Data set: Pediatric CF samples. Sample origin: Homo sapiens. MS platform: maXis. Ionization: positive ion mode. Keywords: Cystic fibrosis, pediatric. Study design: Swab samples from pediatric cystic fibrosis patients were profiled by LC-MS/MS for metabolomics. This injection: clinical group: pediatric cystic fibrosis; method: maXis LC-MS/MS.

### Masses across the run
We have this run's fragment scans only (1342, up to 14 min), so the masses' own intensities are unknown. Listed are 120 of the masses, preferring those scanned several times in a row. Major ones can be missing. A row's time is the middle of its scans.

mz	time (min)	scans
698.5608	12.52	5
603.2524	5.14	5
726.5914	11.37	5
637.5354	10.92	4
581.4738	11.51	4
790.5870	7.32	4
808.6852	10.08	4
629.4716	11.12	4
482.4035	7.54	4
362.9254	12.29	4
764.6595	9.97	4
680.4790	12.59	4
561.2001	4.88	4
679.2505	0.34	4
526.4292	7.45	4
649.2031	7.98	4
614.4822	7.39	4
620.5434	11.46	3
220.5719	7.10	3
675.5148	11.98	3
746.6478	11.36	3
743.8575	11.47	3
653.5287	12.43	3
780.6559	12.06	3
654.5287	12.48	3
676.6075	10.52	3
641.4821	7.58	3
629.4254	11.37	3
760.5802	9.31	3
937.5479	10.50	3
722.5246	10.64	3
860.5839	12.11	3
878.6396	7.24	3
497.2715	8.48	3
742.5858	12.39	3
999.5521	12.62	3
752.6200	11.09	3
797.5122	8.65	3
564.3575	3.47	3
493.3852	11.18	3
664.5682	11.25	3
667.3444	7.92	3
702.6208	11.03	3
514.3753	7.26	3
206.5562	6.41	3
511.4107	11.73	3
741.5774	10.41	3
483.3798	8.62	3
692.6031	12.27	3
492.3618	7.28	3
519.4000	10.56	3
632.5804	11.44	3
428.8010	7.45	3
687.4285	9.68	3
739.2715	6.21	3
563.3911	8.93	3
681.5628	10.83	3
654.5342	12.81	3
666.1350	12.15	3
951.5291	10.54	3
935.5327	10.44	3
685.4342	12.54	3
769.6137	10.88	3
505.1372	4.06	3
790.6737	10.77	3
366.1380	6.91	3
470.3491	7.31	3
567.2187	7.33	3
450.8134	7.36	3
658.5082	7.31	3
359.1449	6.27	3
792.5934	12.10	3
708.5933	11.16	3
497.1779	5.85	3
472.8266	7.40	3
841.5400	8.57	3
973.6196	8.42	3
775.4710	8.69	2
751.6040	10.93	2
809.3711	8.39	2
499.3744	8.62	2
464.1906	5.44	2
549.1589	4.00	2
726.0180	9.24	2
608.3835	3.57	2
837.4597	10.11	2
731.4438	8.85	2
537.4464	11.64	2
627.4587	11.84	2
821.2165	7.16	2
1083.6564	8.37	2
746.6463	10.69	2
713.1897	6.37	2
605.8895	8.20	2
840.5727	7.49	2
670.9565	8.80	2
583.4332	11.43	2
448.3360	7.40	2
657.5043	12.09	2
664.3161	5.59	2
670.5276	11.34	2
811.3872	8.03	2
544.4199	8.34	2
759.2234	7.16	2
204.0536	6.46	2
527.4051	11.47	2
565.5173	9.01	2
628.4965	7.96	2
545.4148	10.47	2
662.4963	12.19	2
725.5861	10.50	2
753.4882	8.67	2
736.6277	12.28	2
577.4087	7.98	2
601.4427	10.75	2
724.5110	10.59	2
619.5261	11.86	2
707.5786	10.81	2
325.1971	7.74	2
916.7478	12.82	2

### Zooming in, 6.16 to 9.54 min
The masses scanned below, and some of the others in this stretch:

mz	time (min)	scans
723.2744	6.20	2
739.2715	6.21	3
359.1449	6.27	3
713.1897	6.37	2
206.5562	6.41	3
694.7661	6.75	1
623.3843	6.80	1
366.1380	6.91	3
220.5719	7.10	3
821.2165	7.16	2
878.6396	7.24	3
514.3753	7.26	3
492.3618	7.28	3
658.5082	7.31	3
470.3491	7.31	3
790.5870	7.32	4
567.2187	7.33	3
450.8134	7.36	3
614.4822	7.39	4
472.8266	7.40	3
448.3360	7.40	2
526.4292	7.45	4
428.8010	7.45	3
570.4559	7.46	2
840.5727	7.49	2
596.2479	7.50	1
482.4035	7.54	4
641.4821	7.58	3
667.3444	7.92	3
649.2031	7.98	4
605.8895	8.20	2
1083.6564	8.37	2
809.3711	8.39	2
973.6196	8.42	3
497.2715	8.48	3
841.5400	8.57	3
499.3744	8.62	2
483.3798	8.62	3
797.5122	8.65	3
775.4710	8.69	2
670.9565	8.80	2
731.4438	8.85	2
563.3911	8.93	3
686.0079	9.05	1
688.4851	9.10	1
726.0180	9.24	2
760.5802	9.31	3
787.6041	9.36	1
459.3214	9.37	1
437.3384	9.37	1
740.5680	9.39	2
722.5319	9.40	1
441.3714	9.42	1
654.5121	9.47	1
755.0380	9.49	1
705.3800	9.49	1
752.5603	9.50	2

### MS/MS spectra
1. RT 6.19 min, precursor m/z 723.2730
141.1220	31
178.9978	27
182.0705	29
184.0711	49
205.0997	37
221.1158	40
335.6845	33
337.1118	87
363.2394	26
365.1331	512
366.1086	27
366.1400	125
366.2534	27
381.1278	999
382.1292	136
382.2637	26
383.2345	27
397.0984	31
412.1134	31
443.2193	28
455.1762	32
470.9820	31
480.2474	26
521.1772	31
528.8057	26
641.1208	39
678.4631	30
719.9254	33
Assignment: Ion formula probably C40H44NaO11+. This scan alone may not settle the call.
Peak formulas, by exact mass:
221.1158 C13H17O3+
337.1118 C13H21O10+
366.1400 C29H18+•

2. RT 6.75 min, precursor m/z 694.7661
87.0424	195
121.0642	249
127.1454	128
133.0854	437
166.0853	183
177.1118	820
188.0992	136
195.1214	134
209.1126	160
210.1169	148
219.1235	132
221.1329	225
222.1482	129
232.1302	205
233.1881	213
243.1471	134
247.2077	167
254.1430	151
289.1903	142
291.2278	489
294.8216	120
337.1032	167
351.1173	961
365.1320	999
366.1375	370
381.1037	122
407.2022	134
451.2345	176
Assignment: No formula scored well. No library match.

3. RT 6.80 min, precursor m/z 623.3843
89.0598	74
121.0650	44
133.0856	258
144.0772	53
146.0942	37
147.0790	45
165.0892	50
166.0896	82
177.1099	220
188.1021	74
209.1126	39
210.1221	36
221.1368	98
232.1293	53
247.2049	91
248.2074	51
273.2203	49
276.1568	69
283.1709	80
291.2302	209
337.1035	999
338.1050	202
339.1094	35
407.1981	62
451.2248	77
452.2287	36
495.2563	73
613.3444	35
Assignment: Fragments with one fitting formula: 133.0856 C6H13O3+, 89.0598 C4H9O2+. Possible markers: 133.0856 (polyethylene glycol unit). No formula scored well. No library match.

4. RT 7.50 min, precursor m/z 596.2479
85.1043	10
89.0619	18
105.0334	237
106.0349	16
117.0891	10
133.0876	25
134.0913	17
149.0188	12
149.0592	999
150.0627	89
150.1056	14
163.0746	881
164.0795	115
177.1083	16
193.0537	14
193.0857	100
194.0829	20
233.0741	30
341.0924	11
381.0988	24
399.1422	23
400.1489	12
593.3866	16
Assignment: Likely formula C32H34O10 ([M+NH4]+, ion C32H38NO10+).
Peak formulas, by exact mass:
105.0334 C7H5O+
149.0592 C9H9O2+
163.0746 C10H11O2+
193.0857 C11H13O3+

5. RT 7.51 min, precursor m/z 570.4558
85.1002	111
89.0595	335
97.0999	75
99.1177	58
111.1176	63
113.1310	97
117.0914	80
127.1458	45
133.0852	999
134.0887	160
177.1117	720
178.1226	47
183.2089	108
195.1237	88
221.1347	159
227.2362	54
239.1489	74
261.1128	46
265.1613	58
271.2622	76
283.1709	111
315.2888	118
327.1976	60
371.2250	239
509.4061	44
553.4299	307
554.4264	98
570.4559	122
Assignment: Likely formula C29H60O9 ([M+NH4]+, ion C29H64NO9+). Likely class: Organooxygen compounds.
Peak formulas, by exact mass:
85.1002 C6H13+
89.0595 C4H9O2+
117.0914 C6H13O2+
133.0852 C6H13O3+
177.1117 C8H17O4+
178.1226 C11H16NO+
227.2362 C15H31O+
239.1489 C10H23O6+
271.2622 C17H35O2+
371.2250 C16H35O9+
553.4299 C29H61O9+
554.4264 C28H60NO9+
570.4559 precursor
Possible structures for C29H60O9 [M+NH4]+ (probability):
CCCCCCCCCCCCCOCCOCCOCCOCCOCCOCCOCCOCCO 0.28
CC(C)CCCCCCCCCCOCCOCCOCCOCCOCCOCCOCCOCCO 0.10
none of these 0.62

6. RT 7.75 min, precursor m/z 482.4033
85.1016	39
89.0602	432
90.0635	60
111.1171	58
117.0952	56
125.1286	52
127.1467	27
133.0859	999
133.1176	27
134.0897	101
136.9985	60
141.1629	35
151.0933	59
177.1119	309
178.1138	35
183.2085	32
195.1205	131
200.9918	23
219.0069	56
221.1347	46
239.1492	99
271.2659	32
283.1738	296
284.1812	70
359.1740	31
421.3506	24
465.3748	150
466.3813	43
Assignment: Likely formula C25H52O7 ([M+NH4]+, ion C25H56NO7+). Likely class: Organooxygen compounds.
Peak formulas, by exact mass:
111.1171 C8H15+
239.1492 C10H23O6+
283.1738 C12H27O7+
465.3748 C25H53O7+
Possible structures for C25H52O7 [M+NH4]+ (probability):
CCCCCCCCCCCCCOCCOCCOCCOCCOCCOCCO 0.50
none of these 0.50

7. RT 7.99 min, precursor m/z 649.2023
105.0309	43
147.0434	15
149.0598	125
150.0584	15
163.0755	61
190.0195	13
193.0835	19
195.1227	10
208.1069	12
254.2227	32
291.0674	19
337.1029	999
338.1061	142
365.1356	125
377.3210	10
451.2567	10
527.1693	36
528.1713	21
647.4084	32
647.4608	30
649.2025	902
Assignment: Candidate ion formulas, none certain: C36H34NaO10+ 0.18. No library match.

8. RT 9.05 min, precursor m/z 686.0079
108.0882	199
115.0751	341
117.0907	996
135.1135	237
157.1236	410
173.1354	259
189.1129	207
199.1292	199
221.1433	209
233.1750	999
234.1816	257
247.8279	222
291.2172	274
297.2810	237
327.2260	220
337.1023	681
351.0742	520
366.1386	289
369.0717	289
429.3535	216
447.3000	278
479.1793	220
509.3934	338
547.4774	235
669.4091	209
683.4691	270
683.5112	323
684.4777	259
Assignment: Fragments with one fitting formula: 117.0907 C6H13O2+, 115.0751 C6H11O2+. No formula scored well. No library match.

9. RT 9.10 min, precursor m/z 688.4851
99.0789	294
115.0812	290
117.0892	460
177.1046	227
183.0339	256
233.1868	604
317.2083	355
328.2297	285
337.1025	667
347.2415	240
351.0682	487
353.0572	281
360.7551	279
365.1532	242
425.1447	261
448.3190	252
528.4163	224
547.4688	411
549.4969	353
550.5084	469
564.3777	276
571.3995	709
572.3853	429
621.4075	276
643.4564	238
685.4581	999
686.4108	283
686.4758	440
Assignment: phosphatidylethanolamine; PE 32:2; C37H70NO8P; [M+H]+. Only the total of carbons and double bonds is known.
Peak formulas, by exact mass:
337.1025 C13H22O8P+
448.3190 C23H47NO5P+
528.4163 C30H59NO4P+
547.4688 C35H63O4+
571.3995 C31H58NO6P+•
572.3853 C34H55NO4P+
643.4564 C35H66NO7P+•

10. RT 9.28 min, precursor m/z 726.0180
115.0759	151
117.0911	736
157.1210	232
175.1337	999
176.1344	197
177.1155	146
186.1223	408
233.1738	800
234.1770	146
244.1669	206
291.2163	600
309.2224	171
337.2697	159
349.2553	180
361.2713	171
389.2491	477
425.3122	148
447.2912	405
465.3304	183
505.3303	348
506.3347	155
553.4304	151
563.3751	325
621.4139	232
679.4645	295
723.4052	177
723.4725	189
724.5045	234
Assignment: Fragments with one fitting formula: 117.0911 C6H13O2+, 115.0759 C6H11O2+. No formula scored well. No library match.

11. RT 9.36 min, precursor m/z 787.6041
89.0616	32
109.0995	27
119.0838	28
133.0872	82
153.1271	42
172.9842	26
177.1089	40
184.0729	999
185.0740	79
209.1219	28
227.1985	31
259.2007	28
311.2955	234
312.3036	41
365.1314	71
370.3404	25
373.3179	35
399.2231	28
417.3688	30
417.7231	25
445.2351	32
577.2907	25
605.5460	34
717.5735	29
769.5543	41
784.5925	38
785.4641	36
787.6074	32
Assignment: Ion formula probably C44H85NO8P+. What was isolated is the M+1 isotope of that ion.

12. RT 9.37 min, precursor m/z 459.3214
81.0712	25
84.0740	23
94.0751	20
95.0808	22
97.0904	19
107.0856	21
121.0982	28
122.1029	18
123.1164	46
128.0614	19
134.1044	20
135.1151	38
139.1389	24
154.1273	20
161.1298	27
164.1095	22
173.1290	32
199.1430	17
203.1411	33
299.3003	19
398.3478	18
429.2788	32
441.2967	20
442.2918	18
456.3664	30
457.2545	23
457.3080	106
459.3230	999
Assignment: Ion formula probably C30H44NaO2+. Another ion of the same compound would help confirm this.

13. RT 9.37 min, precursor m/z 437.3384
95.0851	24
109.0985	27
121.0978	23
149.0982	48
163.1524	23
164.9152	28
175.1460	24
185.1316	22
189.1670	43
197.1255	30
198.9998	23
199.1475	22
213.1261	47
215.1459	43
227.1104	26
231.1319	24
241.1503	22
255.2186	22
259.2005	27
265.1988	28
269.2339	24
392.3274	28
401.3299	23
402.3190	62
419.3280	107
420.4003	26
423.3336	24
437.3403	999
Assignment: Ion formula probably C30H45O2+. This scan alone may not settle the call.

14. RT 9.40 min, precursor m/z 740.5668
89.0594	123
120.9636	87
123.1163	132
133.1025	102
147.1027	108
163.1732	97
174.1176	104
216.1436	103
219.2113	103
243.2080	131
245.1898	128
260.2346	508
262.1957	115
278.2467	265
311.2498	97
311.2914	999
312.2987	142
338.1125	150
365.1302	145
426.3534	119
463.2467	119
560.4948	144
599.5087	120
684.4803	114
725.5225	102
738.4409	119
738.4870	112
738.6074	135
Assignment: Ion formula probably C42H78NO9+. This scan alone may not settle the call.

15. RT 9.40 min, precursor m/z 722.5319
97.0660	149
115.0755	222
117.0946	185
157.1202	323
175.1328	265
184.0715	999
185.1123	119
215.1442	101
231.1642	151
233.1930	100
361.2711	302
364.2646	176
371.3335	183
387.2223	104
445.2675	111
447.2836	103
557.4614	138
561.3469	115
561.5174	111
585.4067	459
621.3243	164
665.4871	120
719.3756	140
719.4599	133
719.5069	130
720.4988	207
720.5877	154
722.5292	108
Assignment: A weak lead: PS O-32:0, C38H76NO9P, [M+H]+.

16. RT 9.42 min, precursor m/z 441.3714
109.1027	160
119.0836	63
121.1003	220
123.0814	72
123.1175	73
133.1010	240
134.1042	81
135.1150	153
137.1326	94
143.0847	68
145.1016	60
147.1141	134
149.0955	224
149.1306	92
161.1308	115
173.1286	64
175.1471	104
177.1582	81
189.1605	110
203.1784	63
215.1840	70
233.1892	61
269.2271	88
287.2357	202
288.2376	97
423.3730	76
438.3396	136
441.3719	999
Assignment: Composition C30H49O2+; not identified further.

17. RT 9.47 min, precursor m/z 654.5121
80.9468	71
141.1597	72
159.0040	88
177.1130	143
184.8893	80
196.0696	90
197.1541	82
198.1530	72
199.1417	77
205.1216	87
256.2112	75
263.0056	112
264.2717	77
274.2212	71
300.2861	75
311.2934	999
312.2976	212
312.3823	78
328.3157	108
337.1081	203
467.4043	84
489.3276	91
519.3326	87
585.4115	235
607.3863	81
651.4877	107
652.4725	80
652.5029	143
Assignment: Likely formula C34H68O10 ([M+NH4]+, ion C34H72NO10+).

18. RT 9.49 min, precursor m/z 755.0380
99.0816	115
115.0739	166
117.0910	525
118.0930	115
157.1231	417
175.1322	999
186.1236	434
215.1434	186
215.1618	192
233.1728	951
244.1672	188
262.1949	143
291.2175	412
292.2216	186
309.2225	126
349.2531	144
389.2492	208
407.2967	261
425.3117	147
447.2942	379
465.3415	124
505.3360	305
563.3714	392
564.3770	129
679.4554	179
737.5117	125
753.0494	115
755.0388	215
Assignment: Fragments with one fitting formula: 117.0910 C6H13O2+. No formula scored well. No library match.

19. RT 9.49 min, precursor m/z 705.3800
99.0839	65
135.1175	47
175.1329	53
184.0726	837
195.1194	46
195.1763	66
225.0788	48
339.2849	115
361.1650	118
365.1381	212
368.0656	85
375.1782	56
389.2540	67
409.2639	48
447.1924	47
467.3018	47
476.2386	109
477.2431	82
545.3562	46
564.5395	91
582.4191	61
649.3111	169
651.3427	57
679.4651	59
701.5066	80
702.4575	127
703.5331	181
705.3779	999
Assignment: Candidate ion formulas, none certain: C36H58NaO12+ 0.08. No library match.

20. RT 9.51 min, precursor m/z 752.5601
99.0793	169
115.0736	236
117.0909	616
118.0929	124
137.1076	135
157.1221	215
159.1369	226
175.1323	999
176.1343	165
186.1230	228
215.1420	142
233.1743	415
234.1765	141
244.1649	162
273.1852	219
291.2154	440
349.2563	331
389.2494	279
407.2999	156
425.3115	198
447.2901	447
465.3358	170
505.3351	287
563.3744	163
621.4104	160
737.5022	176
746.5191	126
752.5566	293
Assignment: Fragments with one fitting formula: 157.1221 C9H17O2+, 137.1076 C8H13N2+, 117.0909 C6H13O2+. No formula scored well. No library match.

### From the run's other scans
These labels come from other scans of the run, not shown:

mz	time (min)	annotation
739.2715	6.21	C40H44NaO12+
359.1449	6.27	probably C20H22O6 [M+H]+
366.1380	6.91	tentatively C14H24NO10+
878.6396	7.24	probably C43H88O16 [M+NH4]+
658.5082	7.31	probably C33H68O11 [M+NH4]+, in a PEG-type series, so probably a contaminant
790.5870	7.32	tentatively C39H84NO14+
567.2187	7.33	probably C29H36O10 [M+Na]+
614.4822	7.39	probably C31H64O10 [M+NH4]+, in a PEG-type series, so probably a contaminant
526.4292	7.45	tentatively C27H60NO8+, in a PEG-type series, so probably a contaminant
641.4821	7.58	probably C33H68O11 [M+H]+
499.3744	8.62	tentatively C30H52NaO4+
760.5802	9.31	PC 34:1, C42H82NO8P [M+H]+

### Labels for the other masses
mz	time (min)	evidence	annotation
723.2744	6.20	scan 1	tentatively C40H44NaO11+
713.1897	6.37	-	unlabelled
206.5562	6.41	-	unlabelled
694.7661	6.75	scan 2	unlabelled
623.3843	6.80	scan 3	unlabelled
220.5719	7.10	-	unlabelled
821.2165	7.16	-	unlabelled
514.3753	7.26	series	probably an ethoxylated polymer, in a series with steps of C2H4O
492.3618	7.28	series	probably an ethoxylated polymer, in a series with steps of C2H4O
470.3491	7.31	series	probably an ethoxylated polymer, in a series with steps of C2H4O
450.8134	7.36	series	probably an ethoxylated polymer, in a series with steps of C2H4O
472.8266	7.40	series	probably an ethoxylated polymer, in a series with steps of C2H4O
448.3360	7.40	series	probably an ethoxylated polymer, in a series with steps of C2H4O
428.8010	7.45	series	probably an ethoxylated polymer, in a series with steps of C2H4O
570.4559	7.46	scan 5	probably C29H60O9 [M+NH4]+, in a PEG-type series, so probably a contaminant
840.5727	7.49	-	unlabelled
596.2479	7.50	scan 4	probably C32H34O10 [M+NH4]+
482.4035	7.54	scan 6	probably C25H52O7 [M+NH4]+, in a PEG-type series, so probably a contaminant
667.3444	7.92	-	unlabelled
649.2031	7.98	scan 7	unlabelled
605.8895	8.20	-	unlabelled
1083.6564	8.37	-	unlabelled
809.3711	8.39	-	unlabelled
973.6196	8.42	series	probably an ethoxylated polymer, in a series with steps of C2H4O
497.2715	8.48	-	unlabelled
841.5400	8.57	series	probably an ethoxylated polymer, in a series with steps of C2H4O
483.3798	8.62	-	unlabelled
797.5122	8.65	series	probably an ethoxylated polymer, in a series with steps of C2H4O
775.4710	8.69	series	probably an ethoxylated polymer, in a series with steps of C2H4O
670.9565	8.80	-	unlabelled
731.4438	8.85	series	probably an ethoxylated polymer, in a series with steps of C2H4O
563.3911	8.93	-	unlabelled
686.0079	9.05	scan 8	unlabelled
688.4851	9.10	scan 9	PE 32:2, C37H70NO8P [M+H]+
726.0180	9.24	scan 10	unlabelled
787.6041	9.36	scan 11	perhaps an isotope peak of C44H85NO8P+
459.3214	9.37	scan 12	tentatively C30H44NaO2+
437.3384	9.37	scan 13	tentatively C30H45O2+
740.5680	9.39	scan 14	tentatively C42H78NO9+
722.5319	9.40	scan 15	tentatively PS O-32:0, C38H76NO9P [M+H]+
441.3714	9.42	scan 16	probably C30H49O2+
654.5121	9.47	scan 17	probably C34H68O10 [M+NH4]+
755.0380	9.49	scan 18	unlabelled
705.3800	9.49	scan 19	unlabelled
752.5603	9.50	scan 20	unlabelled